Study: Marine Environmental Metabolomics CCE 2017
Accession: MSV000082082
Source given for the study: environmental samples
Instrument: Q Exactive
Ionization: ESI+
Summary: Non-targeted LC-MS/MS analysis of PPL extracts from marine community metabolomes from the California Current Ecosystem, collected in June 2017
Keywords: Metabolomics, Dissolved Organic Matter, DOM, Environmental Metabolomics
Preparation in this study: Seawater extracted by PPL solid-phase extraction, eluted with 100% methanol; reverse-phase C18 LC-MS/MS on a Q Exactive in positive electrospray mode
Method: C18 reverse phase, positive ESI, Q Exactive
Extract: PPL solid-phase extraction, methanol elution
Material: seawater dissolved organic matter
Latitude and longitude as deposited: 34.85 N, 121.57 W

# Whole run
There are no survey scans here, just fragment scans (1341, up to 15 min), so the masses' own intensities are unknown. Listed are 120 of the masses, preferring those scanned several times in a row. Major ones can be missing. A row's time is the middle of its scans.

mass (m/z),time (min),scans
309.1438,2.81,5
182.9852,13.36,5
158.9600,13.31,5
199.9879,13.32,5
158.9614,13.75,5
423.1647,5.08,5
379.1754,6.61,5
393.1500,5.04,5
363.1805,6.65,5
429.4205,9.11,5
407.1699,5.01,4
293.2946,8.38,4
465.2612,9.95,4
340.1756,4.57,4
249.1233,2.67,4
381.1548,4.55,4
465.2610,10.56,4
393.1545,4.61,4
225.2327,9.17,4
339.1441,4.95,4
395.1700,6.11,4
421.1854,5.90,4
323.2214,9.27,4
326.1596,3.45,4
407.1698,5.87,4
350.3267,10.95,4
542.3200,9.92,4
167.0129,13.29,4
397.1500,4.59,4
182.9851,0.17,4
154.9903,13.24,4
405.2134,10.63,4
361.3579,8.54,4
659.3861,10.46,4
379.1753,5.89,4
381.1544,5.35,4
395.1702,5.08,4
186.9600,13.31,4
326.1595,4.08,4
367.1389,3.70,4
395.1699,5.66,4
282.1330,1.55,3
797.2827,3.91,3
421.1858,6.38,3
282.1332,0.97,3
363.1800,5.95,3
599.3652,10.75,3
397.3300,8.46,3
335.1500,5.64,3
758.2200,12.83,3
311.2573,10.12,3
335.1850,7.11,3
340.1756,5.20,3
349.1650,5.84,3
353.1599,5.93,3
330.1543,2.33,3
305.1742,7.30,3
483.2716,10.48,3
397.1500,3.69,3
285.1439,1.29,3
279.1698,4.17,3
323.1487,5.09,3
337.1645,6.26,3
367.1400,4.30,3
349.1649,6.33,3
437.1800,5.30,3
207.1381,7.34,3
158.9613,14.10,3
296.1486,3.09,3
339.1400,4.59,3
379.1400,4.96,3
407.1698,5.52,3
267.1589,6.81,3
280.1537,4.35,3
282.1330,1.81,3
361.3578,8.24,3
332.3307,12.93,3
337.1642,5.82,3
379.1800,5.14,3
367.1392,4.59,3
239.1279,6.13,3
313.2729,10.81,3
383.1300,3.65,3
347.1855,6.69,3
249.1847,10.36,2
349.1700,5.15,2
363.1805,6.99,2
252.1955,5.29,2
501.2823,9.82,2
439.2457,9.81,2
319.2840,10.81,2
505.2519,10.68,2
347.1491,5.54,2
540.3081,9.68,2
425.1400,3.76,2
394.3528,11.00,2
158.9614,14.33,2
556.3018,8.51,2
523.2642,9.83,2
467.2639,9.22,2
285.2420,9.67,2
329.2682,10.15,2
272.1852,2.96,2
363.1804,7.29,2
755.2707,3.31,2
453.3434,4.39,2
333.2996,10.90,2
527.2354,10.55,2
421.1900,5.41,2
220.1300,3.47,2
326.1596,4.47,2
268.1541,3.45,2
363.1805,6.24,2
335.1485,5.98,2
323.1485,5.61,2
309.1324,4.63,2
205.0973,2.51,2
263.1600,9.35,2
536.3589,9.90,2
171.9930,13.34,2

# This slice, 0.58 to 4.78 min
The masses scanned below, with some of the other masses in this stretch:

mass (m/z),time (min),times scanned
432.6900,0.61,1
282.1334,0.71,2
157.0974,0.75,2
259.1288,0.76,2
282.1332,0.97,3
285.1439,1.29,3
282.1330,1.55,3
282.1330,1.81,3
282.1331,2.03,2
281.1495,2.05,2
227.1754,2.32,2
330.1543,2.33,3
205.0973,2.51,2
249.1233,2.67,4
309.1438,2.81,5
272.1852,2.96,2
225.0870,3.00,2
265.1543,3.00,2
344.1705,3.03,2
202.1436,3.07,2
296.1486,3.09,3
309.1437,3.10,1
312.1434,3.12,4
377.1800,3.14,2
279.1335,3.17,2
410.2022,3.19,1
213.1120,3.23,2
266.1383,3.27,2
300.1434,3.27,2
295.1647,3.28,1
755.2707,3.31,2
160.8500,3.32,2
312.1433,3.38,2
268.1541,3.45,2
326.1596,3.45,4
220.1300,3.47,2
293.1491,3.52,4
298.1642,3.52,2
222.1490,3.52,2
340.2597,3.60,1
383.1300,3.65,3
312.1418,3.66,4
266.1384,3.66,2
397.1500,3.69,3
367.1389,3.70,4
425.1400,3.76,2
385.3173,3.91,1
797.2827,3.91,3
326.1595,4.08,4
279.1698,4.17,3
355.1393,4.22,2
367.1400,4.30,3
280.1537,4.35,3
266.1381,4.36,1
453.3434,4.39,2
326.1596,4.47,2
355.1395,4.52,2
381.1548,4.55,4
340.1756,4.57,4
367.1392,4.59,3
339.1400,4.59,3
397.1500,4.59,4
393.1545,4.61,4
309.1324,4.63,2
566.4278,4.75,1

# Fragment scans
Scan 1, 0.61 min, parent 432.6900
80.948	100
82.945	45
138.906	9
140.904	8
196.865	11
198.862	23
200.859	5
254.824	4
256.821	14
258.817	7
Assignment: Reads as inorganic or metal-containing ion.

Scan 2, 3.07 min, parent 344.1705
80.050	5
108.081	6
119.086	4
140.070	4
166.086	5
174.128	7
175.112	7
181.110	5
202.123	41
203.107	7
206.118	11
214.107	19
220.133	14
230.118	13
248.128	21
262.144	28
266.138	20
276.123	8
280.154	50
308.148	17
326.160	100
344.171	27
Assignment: Ion formula C16H26NO7+; adduct and structure open.
Fragment ions: 344.171 C16H26NO7+ (precursor); 326.160 C16H24NO6+ (loss of H2O); 308.148 C16H22NO5+ (loss of 2 H2O); 280.154 C15H22NO4+ (loss of CH2O2 + H2O); 276.123 C15H18NO4+; 266.138 C14H20NO4+ (loss of C2H6O3); 262.144 C15H20NO3+; 248.128 C14H18NO3+; 230.118 C14H16NO2+; 220.133 C13H18NO2+; 214.107 C10H16NO4+; 206.118 C12H16NO2+; 203.107 C13H15O2+; 202.123 C13H16NO+; 175.112 C12H15O+; 174.128 C12H16N+; 166.086 C9H12NO2+; 140.070 C7H10NO2+; 119.086 C9H11+; 108.081 C7H10N+; 80.050 C5H6N+

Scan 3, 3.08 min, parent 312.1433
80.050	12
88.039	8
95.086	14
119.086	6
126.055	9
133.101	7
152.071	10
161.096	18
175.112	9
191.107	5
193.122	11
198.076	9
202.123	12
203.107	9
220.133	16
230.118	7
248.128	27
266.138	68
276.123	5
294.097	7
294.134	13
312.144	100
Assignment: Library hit: 3-Pyrrolidineacetic acid, 2-carboxy-4-[(1Z,3E,5R)-5-carboxy-1-methyl-1,3-hexadien-1-yl]-, (2S,3S,4S)-; C15H21NO6; [M+H]+; CC(=CC=CC(C)C(=O)O)C1CNC(C(=O)O)C1CC(=O)O. Belongs to Organic acids and derivatives / Carboxylic acids and derivatives.
Fragment ions: 312.144 C15H22NO6+ (precursor); 294.134 C15H20NO5+ (loss of H2O); 276.123 C15H18NO4+ (loss of 2 H2O); 266.138 C14H20NO4+ (loss of CH2O2); 248.128 C14H18NO3+ (loss of CH2O2 + H2O); 230.118 C14H16NO2+; 220.133 C13H18NO2+ (loss of C2H4O4); 203.107 C13H15O2+; 202.123 C13H16NO+; 198.076 C9H12NO4+; 193.122 C12H17O2+; 191.107 C12H15O2+; 175.112 C12H15O+; 161.096 C11H13O+; 152.071 C8H10NO2+; 126.055 C6H8NO2+; 119.086 C9H11+; 95.086 C7H11+; 88.039 C3H6NO2+; 80.050 C5H6N+

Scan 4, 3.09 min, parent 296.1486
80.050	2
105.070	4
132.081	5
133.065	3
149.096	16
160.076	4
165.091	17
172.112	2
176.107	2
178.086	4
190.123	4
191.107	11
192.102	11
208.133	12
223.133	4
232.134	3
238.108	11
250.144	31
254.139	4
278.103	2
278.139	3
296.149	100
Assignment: Ion C15H22NO5+, likely [M+H]+ of C15H21NO5; structure open.
Fragment ions: 296.149 C15H22NO5+ (precursor); 278.139 C15H20NO4+ (loss of H2O); 254.139 C13H20NO4+ (loss of C2H2O); 250.144 C14H20NO3+ (loss of CH2O2); 238.108 C12H16NO4+ (loss of C3H6O); 232.134 C14H18NO2+ (loss of CH2O2 + H2O); 223.133 C13H19O3+ (loss of C2H3NO2); 208.133 C12H18NO2+ (loss of C3H4O3); 192.102 C11H14NO2+; 191.107 C12H15O2+; 190.123 C12H16NO+; 178.086 C10H12NO2+; 176.107 C11H14NO+; 172.112 C12H14N+; 165.091 C10H13O2+; 160.076 C10H10NO+; 149.096 C10H13O+; 133.065 C9H9O+; 132.081 C9H10N+; 105.070 C8H9+; 80.050 C5H6N+

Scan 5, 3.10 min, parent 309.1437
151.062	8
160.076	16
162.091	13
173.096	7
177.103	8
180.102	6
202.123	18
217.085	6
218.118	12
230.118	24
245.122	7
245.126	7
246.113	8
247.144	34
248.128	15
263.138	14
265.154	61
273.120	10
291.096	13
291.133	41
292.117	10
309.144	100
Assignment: Ion formula C15H21N2O5+; adduct and structure open.
Fragment ions: 309.144 C15H21N2O5+ (precursor); 292.117 C15H18NO5+ (loss of NH3); 291.133 C15H19N2O4+ (loss of H2O); 265.154 C14H21N2O3+ (loss of CO2); 263.138 C14H19N2O3+ (loss of CH2O2); 248.128 C14H18NO3+ (loss of CH3NO2); 247.144 C14H19N2O2+ (loss of CH2O3); 246.113 C14H16NO3+ (loss of CH5NO2); 230.118 C14H16NO2+ (loss of CH5NO3); 218.118 C13H16NO2+ (loss of C2H5NO3); 202.123 C13H16NO+; 180.102 C10H14NO2+; 177.103 C10H13N2O+; 173.096 C12H13O+; 162.091 C10H12NO+; 160.076 C10H10NO+

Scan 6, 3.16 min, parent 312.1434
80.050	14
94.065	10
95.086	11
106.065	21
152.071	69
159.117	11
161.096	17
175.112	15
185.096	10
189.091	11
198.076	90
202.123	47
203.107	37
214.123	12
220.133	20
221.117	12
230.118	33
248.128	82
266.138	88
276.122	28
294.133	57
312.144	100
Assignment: Tentative: 3-Pyrrolidineacetic acid, 2-carboxy-4-[(1Z,3E,5R)-5-carboxy-1-methyl-1,3-hexadien-1-yl]-, (2S,3S,4S)- (C15H21NO6, [M+H]+), CC(=CC=CC(C)C(=O)O)C1CNC(C(=O)O)C1CC(=O)O, or a close isomer. Compound class: Organic acids and derivatives > Carboxylic acids and derivatives.
Fragment ions: 312.144 C15H22NO6+ (precursor); 294.133 C15H20NO5+ (loss of H2O); 276.122 C15H18NO4+ (loss of 2 H2O); 266.138 C14H20NO4+ (loss of CH2O2); 248.128 C14H18NO3+ (loss of CH2O2 + H2O); 230.118 C14H16NO2+; 221.117 C13H17O3+ (loss of C2H5NO3); 220.133 C13H18NO2+ (loss of C2H4O4); 203.107 C13H15O2+; 202.123 C13H16NO+; 198.076 C9H12NO4+; 189.091 C12H13O2+; 185.096 C13H13O+; 175.112 C12H15O+; 161.096 C11H13O+; 159.117 C12H15+; 152.071 C8H10NO2+; 106.065 C7H8N+; 95.086 C7H11+; 94.065 C6H8N+; 80.050 C5H6N+

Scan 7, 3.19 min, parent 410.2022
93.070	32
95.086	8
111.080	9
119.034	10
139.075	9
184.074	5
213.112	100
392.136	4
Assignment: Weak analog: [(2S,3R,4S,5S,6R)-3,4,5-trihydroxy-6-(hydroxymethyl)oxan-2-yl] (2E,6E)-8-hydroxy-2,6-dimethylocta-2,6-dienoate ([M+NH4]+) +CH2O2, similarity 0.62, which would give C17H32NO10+. Formula candidates: C17H32NO10+ 0.86. Top candidate: [M+NH4]+ of C17H28O10. If C17H32NO10+: peaks explained: 213.112 C11H17O4+, 139.075 C8H11O2+, 119.034 C4H7O4+, 111.080 C7H11O+, 95.086 C7H11+, 93.070 C7H9+.

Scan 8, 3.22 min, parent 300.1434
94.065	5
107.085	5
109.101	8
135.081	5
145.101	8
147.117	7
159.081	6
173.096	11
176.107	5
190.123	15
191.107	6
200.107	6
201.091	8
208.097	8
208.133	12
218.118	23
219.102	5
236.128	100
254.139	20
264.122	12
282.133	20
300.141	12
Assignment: Ion C14H22NO6+, likely [M+H]+ of C14H21NO6; structure open.
Fragment ions: 300.141 C14H22NO6+ (precursor); 282.133 C14H20NO5+ (loss of H2O); 264.122 C14H18NO4+ (loss of 2 H2O); 254.139 C13H20NO4+ (loss of CH2O2); 236.128 C13H18NO3+ (loss of CH2O2 + H2O); 219.102 C13H15O3+; 218.118 C13H16NO2+; 208.133 C12H18NO2+ (loss of C2H4O4); 208.097 C11H14NO3+ (loss of C3H8O3); 201.091 C13H13O2+; 200.107 C13H14NO+; 191.107 C12H15O2+; 190.123 C12H16NO+; 176.107 C11H14NO+; 173.096 C12H13O+; 159.081 C11H11O+; 147.117 C11H15+; 135.081 C9H11O+; 109.101 C8H13+; 107.085 C8H11+; 94.065 C6H8N+

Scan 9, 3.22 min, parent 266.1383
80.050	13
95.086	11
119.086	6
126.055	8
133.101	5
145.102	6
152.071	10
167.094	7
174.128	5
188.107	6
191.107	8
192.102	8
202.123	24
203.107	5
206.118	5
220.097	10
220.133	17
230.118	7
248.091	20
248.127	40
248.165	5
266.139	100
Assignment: Ion formula C14H20NO4+; adduct and structure open. May be an in-source fragment.
Fragment ions: 266.139 C14H20NO4+ (precursor); 248.127 C14H18NO3+ (loss of H2O); 230.118 C14H16NO2+ (loss of 2 H2O); 220.133 C13H18NO2+ (loss of CH2O2); 220.097 C12H14NO3+ (loss of C2H6O); 206.118 C12H16NO2+ (loss of C2H4O2); 203.107 C13H15O2+ (loss of CH5NO2); 202.123 C13H16NO+ (loss of CH2O2 + H2O); 192.102 C11H14NO2+ (loss of C3H6O2); 191.107 C12H15O2+ (loss of C2H5NO2); 188.107 C12H14NO+ (loss of C2H6O3); 174.128 C12H16N+ (loss of C2H4O4); 167.094 C9H13NO2+•; 152.071 C8H10NO2+; 126.055 C6H8NO2+; 119.086 C9H11+; 95.086 C7H11+; 80.050 C5H6N+

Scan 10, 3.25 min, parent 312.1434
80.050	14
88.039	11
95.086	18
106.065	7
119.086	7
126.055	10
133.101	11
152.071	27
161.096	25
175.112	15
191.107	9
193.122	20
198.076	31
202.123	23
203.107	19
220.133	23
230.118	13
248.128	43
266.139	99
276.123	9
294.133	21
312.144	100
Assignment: Level 2: 3-Pyrrolidineacetic acid, 2-carboxy-4-[(1Z,3E,5R)-5-carboxy-1-methyl-1,3-hexadien-1-yl]-, (2S,3S,4S)- | C15H21NO6 | [M+H]+ | CC(=CC=CC(C)C(=O)O)C1CNC(C(=O)O)C1CC(=O)O. Belongs to Carboxylic acids and derivatives.
Fragment ions: 312.144 C15H22NO6+ (precursor); 294.133 C15H20NO5+ (loss of H2O); 276.123 C15H18NO4+ (loss of 2 H2O); 266.139 C14H20NO4+ (loss of CH2O2); 248.128 C14H18NO3+ (loss of CH2O2 + H2O); 230.118 C14H16NO2+; 220.133 C13H18NO2+ (loss of C2H4O4); 203.107 C13H15O2+; 202.123 C13H16NO+; 198.076 C9H12NO4+; 193.122 C12H17O2+; 191.107 C12H15O2+; 175.112 C12H15O+; 161.096 C11H13O+; 152.071 C8H10NO2+; 126.055 C6H8NO2+; 119.086 C9H11+; 106.065 C7H8N+; 95.086 C7H11+; 88.039 C3H6NO2+; 80.050 C5H6N+

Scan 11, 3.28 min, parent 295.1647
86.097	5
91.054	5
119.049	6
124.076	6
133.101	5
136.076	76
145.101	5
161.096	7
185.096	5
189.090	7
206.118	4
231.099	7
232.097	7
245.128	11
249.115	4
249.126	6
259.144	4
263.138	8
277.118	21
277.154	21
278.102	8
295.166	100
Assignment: Tentatively H-Tyr-Leu-OH, CC(C)CC(NC(=O)C(N)Cc1ccc(O)cc1)C(=O)O or a related isomer (C15H22N2O4, [M+H]+). Class: Carboxylic acids and derivatives.
Fragment ions: 295.166 C15H23N2O4+ (precursor); 277.154 C15H21N2O3+ (loss of H2O); 263.138 C14H19N2O3+ (loss of CH4O); 259.144 C15H19N2O2+ (loss of 2 H2O); 245.128 C14H17N2O2+; 232.097 C13H14NO3+; 206.118 C12H16NO2+ (loss of C3H7NO2); 185.096 C13H13O+; 161.096 C11H13O+; 136.076 C8H10NO+; 124.076 C7H10NO+; 119.049 C8H7O+; 91.054 C7H7+; 86.097 C5H12N+

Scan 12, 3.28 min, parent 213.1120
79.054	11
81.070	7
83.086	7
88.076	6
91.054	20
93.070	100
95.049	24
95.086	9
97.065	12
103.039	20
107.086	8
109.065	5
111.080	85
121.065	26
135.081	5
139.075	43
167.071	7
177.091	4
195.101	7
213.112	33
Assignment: Ion formula C11H17O4+; adduct and structure open.
Fragment ions: 213.112 C11H17O4+ (precursor); 195.101 C11H15O3+ (loss of H2O); 177.091 C11H13O2+ (loss of 2 H2O); 167.071 C9H11O3+ (loss of C2H6O); 139.075 C8H11O2+ (loss of C3H6O2); 135.081 C9H11O+ (loss of C2H6O3); 121.065 C8H9O+ (loss of C3H8O3); 111.080 C7H11O+; 109.065 C7H9O+; 107.086 C8H11+; 103.039 C4H7O3+; 97.065 C6H9O+; 95.086 C7H11+; 95.049 C6H7O+; 93.070 C7H9+; 91.054 C7H7+; 83.086 C6H11+; 81.070 C6H9+; 79.054 C6H7+

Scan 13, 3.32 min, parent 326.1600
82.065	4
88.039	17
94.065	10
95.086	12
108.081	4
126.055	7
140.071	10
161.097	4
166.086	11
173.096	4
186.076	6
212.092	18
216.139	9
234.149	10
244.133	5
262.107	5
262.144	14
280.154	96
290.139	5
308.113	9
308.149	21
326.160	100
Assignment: Level 3: related to the [M+H]+ ion of 3-Pyrrolidineacetic acid, 2-carboxy-4-[(1Z,3E,5R)-5-carboxy-1-methyl-1,3-hexadien-1-yl]-, (2S,3S,4S)-, CC(=CC=CC(C)C(=O)O)C1CNC(C(=O)O)C1CC(=O)O, with +CH2 (+14.0157 Da). 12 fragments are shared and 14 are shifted. So [M+H]+ of C16H23NO6. The formula is firmer than the structure.
Fragment ions: 326.160 C16H24NO6+ (precursor); 308.149 C16H22NO5+ (loss of H2O); 290.139 C16H20NO4+ (loss of 2 H2O); 280.154 C15H22NO4+ (loss of CH2O2); 262.144 C15H20NO3+ (loss of CH2O2 + H2O); 244.133 C15H18NO2+; 234.149 C14H20NO2+ (loss of C2H4O4); 216.139 C14H18NO+; 212.092 C10H14NO4+; 186.076 C8H12NO4+; 173.096 C12H13O+; 166.086 C9H12NO2+; 161.097 C11H13O+; 140.071 C7H10NO2+; 126.055 C6H8NO2+; 108.081 C7H10N+; 95.086 C7H11+; 94.065 C6H8N+; 88.039 C3H6NO2+

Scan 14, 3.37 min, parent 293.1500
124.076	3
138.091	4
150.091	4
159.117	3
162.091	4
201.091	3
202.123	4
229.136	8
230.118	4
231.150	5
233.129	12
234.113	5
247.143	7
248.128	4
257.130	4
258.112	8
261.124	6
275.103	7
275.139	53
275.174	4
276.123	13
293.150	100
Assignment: Ion formula C15H21N2O4+; adduct and structure open.
Fragment ions: 293.150 C15H21N2O4+ (precursor); 276.123 C15H18NO4+ (loss of NH3); 275.139 C15H19N2O3+ (loss of H2O); 261.124 C14H17N2O3+ (loss of CH4O); 258.112 C15H16NO3+ (loss of H2O + NH3); 248.128 C14H18NO3+ (loss of CH3NO); 247.143 C14H19N2O2+ (loss of CH2O2); 234.113 C13H16NO3+ (loss of C2H5NO); 233.129 C13H17N2O2+ (loss of C2H4O2); 231.150 C14H19N2O+ (loss of CH2O3); 230.118 C14H16NO2+ (loss of CH5NO2); 202.123 C13H16NO+ (loss of C2H5NO3); 201.091 C13H13O2+ (loss of C2H8N2O2); 162.091 C10H12NO+; 159.117 C12H15+; 150.091 C9H12NO+; 138.091 C8H12NO+; 124.076 C7H10NO+

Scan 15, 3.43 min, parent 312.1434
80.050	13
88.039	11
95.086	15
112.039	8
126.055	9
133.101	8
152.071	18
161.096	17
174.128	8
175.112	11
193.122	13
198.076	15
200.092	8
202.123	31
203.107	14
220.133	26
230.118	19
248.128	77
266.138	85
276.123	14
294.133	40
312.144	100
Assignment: Neutral formula C15H21NO6 ([M+H]+); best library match 3-Pyrrolidineacetic acid, 2-carboxy-4-[(1Z,3E,5R)-5-carboxy-1-methyl-1,3-hexadien-1-yl]-, (2S,3S,4S)-, SMILES CC(=CC=CC(C)C(=O)O)C1CNC(C(=O)O)C1CC(=O)O. Belongs to Organic acids and derivatives / Carboxylic acids and derivatives.
Fragment ions: 312.144 C15H22NO6+ (precursor); 294.133 C15H20NO5+ (loss of H2O); 276.123 C15H18NO4+ (loss of 2 H2O); 266.138 C14H20NO4+ (loss of CH2O2); 248.128 C14H18NO3+ (loss of CH2O2 + H2O); 230.118 C14H16NO2+; 220.133 C13H18NO2+ (loss of C2H4O4); 203.107 C13H15O2+; 202.123 C13H16NO+; 198.076 C9H12NO4+; 193.122 C12H17O2+; 175.112 C12H15O+; 174.128 C12H16N+; 161.096 C11H13O+; 152.071 C8H10NO2+; 126.055 C6H8NO2+; 95.086 C7H11+; 88.039 C3H6NO2+; 80.050 C5H6N+

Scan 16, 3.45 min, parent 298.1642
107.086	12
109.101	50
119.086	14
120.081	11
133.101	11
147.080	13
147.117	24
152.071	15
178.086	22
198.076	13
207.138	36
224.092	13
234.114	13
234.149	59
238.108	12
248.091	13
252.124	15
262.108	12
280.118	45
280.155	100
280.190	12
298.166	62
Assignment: Tentative composition C15H24NO5+.
Fragment ions: 298.166 C15H24NO5+ (precursor); 280.155 C15H22NO4+ (loss of H2O); 252.124 C13H18NO4+ (loss of C2H6O); 238.108 C12H16NO4+ (loss of C3H8O); 234.149 C14H20NO2+ (loss of CH2O2 + H2O); 234.114 C13H16NO3+; 224.092 C11H14NO4+ (loss of C4H10O); 207.138 C13H19O2+ (loss of C2H5NO3); 198.076 C9H12NO4+; 178.086 C10H12NO2+; 152.071 C8H10NO2+; 147.117 C11H15+; 147.080 C10H11O+; 120.081 C8H10N+; 119.086 C9H11+; 109.101 C8H13+; 107.086 C8H11+

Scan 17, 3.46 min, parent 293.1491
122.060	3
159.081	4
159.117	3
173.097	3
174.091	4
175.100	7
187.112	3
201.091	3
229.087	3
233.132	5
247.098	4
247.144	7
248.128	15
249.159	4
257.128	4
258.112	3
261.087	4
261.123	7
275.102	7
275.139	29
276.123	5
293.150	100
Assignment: Ion C15H21N2O4+, likely [M+H]+ of C15H20N2O4; structure open.
Ranked candidates for C15H20N2O4 [M+H]+: Bripiodionen, CC(C)C1OC(=C2C(=O)C(CC(N)=O)N=C2O)C=CC1C: 0.06; Epiderstatin, CC1CC(C)C(O)=NC1=CC(=O)CC1CC(=O)N=C(O)C1: 0.05; not listed: 0.89
Fragment ions: 293.150 C15H21N2O4+ (precursor); 276.123 C15H18NO4+ (loss of NH3); 275.139 C15H19N2O3+ (loss of H2O); 261.123 C14H17N2O3+ (loss of CH4O); 258.112 C15H16NO3+ (loss of H2O + NH3); 257.128 C15H17N2O2+ (loss of 2 H2O); 249.159 C14H21N2O2+ (loss of CO2); 248.128 C14H18NO3+ (loss of CH3NO); 247.144 C14H19N2O2+ (loss of CH2O2); 229.087 C14H13O3+; 201.091 C13H13O2+ (loss of C2H8N2O2); 187.112 C13H15O+; 175.100 C11H13NO+•; 174.091 C11H12NO+; 173.097 C12H13O+; 159.117 C12H15+; 159.081 C11H11O+; 122.060 C7H8NO+

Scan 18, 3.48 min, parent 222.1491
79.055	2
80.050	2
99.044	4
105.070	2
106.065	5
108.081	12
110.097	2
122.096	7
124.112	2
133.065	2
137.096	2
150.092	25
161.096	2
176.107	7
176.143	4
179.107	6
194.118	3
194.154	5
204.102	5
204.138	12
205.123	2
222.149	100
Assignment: Ion formula C13H20NO2+; adduct and structure open.
Fragment ions: 222.149 C13H20NO2+ (precursor); 205.123 C13H17O2+ (loss of NH3); 204.138 C13H18NO+ (loss of H2O); 194.154 C12H20NO+ (loss of CO); 194.118 C11H16NO2+ (loss of C2H4); 179.107 C11H15O2+ (loss of C2H5N); 176.143 C12H18N+ (loss of CH2O2); 176.107 C11H14NO+ (loss of C2H6O); 161.096 C11H13O+ (loss of C2H7NO); 150.092 C9H12NO+ (loss of C4H8O); 137.096 C9H13O+ (loss of C4H7NO); 133.065 C9H9O+ (loss of C4H11NO); 124.112 C8H14N+ (loss of C5H6O2); 122.096 C8H12N+; 110.097 C7H12N+; 108.081 C7H10N+; 106.065 C7H8N+; 105.070 C8H9+; 99.044 C5H7O2+; 80.050 C5H6N+; 79.055 C6H7+

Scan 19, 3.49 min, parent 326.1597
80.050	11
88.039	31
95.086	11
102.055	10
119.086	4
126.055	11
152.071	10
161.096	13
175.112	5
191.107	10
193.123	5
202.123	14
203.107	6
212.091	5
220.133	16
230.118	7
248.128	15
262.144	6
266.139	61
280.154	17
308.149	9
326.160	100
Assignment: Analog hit: 3-Pyrrolidineacetic acid, 2-carboxy-4-[(1Z,3E,5R)-5-carboxy-1-methyl-1,3-hexadien-1-yl]-, (2S,3S,4S)- | CC(=CC=CC(C)C(=O)O)C1CNC(C(=O)O)C1CC(=O)O | [M+H]+ | delta +14.0157 | +CH2. (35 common, 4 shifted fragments) So [M+H]+ of C16H23NO6. Suggests one more CH2 (methylated form or homolog). The link is tentative.
Fragment ions: 326.160 C16H24NO6+ (precursor); 308.149 C16H22NO5+ (loss of H2O); 280.154 C15H22NO4+ (loss of CH2O2); 266.139 C14H20NO4+ (loss of C2H4O2); 262.144 C15H20NO3+ (loss of CH2O2 + H2O); 248.128 C14H18NO3+ (loss of C2H6O3); 230.118 C14H16NO2+; 220.133 C13H18NO2+; 212.091 C10H14NO4+; 203.107 C13H15O2+; 202.123 C13H16NO+; 193.123 C12H17O2+; 191.107 C12H15O2+; 175.112 C12H15O+; 161.096 C11H13O+; 152.071 C8H10NO2+; 126.055 C6H8NO2+; 119.086 C9H11+; 102.055 C4H8NO2+; 95.086 C7H11+; 88.039 C3H6NO2+; 80.050 C5H6N+

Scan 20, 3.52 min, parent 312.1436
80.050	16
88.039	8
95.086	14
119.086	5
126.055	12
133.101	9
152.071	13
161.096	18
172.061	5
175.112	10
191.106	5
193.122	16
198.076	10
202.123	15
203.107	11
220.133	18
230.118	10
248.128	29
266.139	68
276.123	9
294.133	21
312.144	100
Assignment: Neutral formula C15H21NO6 ([M+H]+); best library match 3-Pyrrolidineacetic acid, 2-carboxy-4-[(1Z,3E,5R)-5-carboxy-1-methyl-1,3-hexadien-1-yl]-, (2S,3S,4S)-, SMILES CC(=CC=CC(C)C(=O)O)C1CNC(C(=O)O)C1CC(=O)O. Belongs to Organic acids and derivatives / Carboxylic acids and derivatives.
Fragment ions: 312.144 C15H22NO6+ (precursor); 294.133 C15H20NO5+ (loss of H2O); 276.123 C15H18NO4+ (loss of 2 H2O); 266.139 C14H20NO4+ (loss of CH2O2); 248.128 C14H18NO3+ (loss of CH2O2 + H2O); 230.118 C14H16NO2+; 220.133 C13H18NO2+ (loss of C2H4O4); 203.107 C13H15O2+; 202.123 C13H16NO+; 198.076 C9H12NO4+; 193.122 C12H17O2+; 191.106 C12H15O2+; 175.112 C12H15O+; 172.061 C7H10NO4+ (piece *C1CNC(C(=O)O)C1CC(=O)O); 161.096 C11H13O+; 152.071 C8H10NO2+; 126.055 C6H8NO2+; 119.086 C9H11+; 95.086 C7H11+; 88.039 C3H6NO2+; 80.050 C5H6N+

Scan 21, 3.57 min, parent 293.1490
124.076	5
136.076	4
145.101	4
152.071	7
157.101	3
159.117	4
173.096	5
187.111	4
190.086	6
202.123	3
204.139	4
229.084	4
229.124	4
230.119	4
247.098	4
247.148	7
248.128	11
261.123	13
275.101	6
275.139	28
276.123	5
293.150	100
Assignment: Ion C15H21N2O4+, likely [M+H]+ of C15H20N2O4; structure open.
Ranked candidates for C15H20N2O4 [M+H]+: Bripiodionen, CC(C)C1OC(=C2C(=O)C(CC(N)=O)N=C2O)C=CC1C: 0.06; Epiderstatin, CC1CC(C)C(O)=NC1=CC(=O)CC1CC(=O)N=C(O)C1: 0.05; not listed: 0.89
Fragment ions: 293.150 C15H21N2O4+ (precursor); 276.123 C15H18NO4+ (loss of NH3); 275.139 C15H19N2O3+ (loss of H2O); 261.123 C14H17N2O3+ (loss of CH4O); 248.128 C14H18NO3+ (loss of CH3NO); 204.139 C13H18NO+ (loss of C2H3NO3); 202.123 C13H16NO+ (loss of C2H5NO3); 190.086 C11H12NO2+; 187.111 C13H15O+; 173.096 C12H13O+; 159.117 C12H15+; 157.101 C12H13+; 152.071 C8H10NO2+; 136.076 C8H10NO+; 124.076 C7H10NO+

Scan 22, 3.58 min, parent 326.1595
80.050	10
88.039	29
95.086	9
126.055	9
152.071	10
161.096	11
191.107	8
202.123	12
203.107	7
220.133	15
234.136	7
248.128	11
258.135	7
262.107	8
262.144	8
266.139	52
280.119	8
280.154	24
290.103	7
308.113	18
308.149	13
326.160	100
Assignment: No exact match. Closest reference: 3-Pyrrolidineacetic acid, 2-carboxy-4-[(1Z,3E,5R)-5-carboxy-1-methyl-1,3-hexadien-1-yl]-, (2S,3S,4S)-, CC(=CC=CC(C)C(=O)O)C1CNC(C(=O)O)C1CC(=O)O ([M+H]+ 312.1442), shifted by +14.0157 (+CH2). 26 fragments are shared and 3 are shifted. Ion C16H24NO6+, neutral C16H23NO6. Treat the relationship as a lead only.
Fragment ions: 326.160 C16H24NO6+ (precursor); 308.149 C16H22NO5+ (loss of H2O); 280.154 C15H22NO4+ (loss of CH2O2); 266.139 C14H20NO4+ (loss of C2H4O2); 262.144 C15H20NO3+ (loss of CH2O2 + H2O); 248.128 C14H18NO3+ (loss of C2H6O3); 220.133 C13H18NO2+; 203.107 C13H15O2+; 202.123 C13H16NO+; 191.107 C12H15O2+; 161.096 C11H13O+; 152.071 C8H10NO2+; 126.055 C6H8NO2+; 95.086 C7H11+; 88.039 C3H6NO2+; 80.050 C5H6N+

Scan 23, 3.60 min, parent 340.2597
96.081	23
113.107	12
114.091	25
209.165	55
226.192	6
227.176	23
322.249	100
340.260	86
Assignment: Ion formula C18H34N3O3+; adduct and structure open. Class: Lactams.
Fragment ions: 340.260 C18H34N3O3+ (precursor); 322.249 C18H32N3O2+ (loss of H2O); 227.176 C12H23N2O2+; 226.192 C12H24N3O+; 209.165 C12H21N2O+; 114.091 C6H12NO+; 113.107 C6H13N2+; 96.081 C6H10N+

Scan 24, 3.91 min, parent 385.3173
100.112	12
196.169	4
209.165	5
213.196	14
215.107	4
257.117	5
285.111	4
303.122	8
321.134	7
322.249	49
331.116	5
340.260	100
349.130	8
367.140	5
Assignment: Formula candidates: C20H41N4O3+ 0.29. Losses from the precursor: C2H7N to 340.260. Fragments with one fitting formula: 100.112 C6H14N+.

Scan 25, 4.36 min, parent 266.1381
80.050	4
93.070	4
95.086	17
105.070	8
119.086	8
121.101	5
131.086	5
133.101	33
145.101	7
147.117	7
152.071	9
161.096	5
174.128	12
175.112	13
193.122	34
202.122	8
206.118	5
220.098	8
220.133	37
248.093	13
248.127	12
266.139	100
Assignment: Ion formula C14H20NO4+; adduct and structure open. A better scan would help confirm this.
Fragment ions: 266.139 C14H20NO4+ (precursor); 220.133 C13H18NO2+ (loss of CH2O2); 206.118 C12H16NO2+ (loss of C2H4O2); 202.122 C13H16NO+ (loss of CH2O2 + H2O); 193.122 C12H17O2+ (loss of C2H3NO2); 175.112 C12H15O+ (loss of C2H5NO3); 174.128 C12H16N+ (loss of C2H4O4); 161.096 C11H13O+; 152.071 C8H10NO2+; 147.117 C11H15+; 131.086 C10H11+; 121.101 C9H13+; 119.086 C9H11+; 105.070 C8H9+; 95.086 C7H11+; 93.070 C7H9+; 80.050 C5H6N+

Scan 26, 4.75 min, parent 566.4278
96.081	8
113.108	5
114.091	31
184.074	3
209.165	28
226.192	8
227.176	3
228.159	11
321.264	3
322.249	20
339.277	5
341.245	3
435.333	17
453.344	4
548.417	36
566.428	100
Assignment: [M+H]+ of C30H55N5O5; best candidate, uncertain: O=C1CCCCCNC(=O)CCCCCNC(=O)CCCCCNC(=O)CCCCCNC(=O)CCCCCN1.
Ranked candidates for C30H55N5O5 [M+H]+: O=C1CCCCCNC(=O)CCCCCNC(=O)CCCCCNC(=O)CCCCCNC(=O)CCCCCN1: 0.58; not listed: 0.42
Fragment ions: 566.428 C30H56N5O5+ (precursor); 548.417 C30H54N5O4+ (loss of H2O); 453.344 C24H45N4O4+; 435.333 C24H43N4O3+; 341.245 C18H33N2O4+; 322.249 C18H32N3O2+; 228.159 C12H22NO3+; 227.176 C12H23N2O2+; 226.192 C12H24N3O+; 209.165 C12H21N2O+; 114.091 C6H12NO+; 113.108 C6H13N2+; 96.081 C6H10N+

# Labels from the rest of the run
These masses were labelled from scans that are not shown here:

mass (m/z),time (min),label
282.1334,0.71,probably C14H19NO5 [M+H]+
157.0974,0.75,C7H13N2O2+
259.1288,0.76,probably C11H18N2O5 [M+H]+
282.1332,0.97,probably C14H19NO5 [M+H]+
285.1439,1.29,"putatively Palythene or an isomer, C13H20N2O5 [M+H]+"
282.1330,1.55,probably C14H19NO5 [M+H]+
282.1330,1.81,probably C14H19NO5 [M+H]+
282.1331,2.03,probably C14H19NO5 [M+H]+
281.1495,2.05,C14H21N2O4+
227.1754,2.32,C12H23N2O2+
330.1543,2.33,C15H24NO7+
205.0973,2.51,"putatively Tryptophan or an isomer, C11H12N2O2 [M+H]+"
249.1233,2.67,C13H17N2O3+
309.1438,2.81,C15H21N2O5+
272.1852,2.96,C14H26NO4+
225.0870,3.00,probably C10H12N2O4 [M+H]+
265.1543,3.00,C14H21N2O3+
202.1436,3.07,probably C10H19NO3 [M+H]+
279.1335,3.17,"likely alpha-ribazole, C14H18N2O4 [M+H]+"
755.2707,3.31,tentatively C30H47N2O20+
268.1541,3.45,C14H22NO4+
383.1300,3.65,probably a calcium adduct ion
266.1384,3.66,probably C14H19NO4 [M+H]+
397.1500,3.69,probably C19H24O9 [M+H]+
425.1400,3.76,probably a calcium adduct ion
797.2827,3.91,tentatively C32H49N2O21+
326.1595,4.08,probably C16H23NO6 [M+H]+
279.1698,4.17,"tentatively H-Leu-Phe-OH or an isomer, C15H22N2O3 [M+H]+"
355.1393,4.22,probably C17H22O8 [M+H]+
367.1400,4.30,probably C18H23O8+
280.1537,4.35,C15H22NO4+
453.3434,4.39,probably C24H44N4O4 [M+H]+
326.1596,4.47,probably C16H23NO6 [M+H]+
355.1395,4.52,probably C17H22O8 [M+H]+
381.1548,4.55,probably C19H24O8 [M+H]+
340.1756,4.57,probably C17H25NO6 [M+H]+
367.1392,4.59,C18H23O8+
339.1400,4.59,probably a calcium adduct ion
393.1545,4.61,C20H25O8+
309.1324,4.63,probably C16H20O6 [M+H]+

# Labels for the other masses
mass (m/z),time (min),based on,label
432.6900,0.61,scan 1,probably an inorganic or metal-containing ion
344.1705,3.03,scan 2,C16H26NO7+
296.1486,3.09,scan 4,probably C15H21NO5 [M+H]+
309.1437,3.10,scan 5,C15H21N2O5+
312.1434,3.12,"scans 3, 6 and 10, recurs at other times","putatively 3-Pyrrolidineacetic acid, 2-carboxy-4-[(1Z,3E,5R)-5-carboxy-1-methyl-1,3-hexadien-1-yl]-, (2S,3S,4S)-, C15H21NO6 [M+H]+ (perhaps background, or a peak's tail)"
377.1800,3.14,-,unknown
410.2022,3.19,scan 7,unknown
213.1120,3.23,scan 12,C11H17O4+
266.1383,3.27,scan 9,C14H20NO4+
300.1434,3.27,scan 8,probably C14H21NO6 [M+H]+
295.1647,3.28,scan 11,"tentatively H-Tyr-Leu-OH or an isomer, C15H22N2O4 [M+H]+"
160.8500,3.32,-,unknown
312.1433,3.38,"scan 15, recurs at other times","putatively 3-Pyrrolidineacetic acid, 2-carboxy-4-[(1Z,3E,5R)-5-carboxy-1-methyl-1,3-hexadien-1-yl]-, (2S,3S,4S)-, C15H21NO6 [M+H]+ (perhaps background, or a peak's tail)"
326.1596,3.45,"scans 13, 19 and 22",probably C16H23NO6 [M+H]+
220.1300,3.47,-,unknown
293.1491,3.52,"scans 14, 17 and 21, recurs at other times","probably C15H20N2O4 [M+H]+ (perhaps background, or a peak's tail)"
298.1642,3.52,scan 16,tentatively C15H24NO5+
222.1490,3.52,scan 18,C13H20NO2+
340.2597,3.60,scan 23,C18H34N3O3+
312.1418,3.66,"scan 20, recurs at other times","putatively 3-Pyrrolidineacetic acid, 2-carboxy-4-[(1Z,3E,5R)-5-carboxy-1-methyl-1,3-hexadien-1-yl]-, (2S,3S,4S)-, C15H21NO6 [M+H]+ (perhaps background, or a peak's tail)"
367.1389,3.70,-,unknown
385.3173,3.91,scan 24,unknown
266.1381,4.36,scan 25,probably C14H20NO4+
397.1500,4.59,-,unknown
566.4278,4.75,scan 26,"tentatively O=C1CCCCCNC(=O)CCCCCNC(=O)CCCCCNC(=O)CCCCCNC(=O)CCCCCN1, C30H55N5O5 [M+H]+, usually a lab contaminant"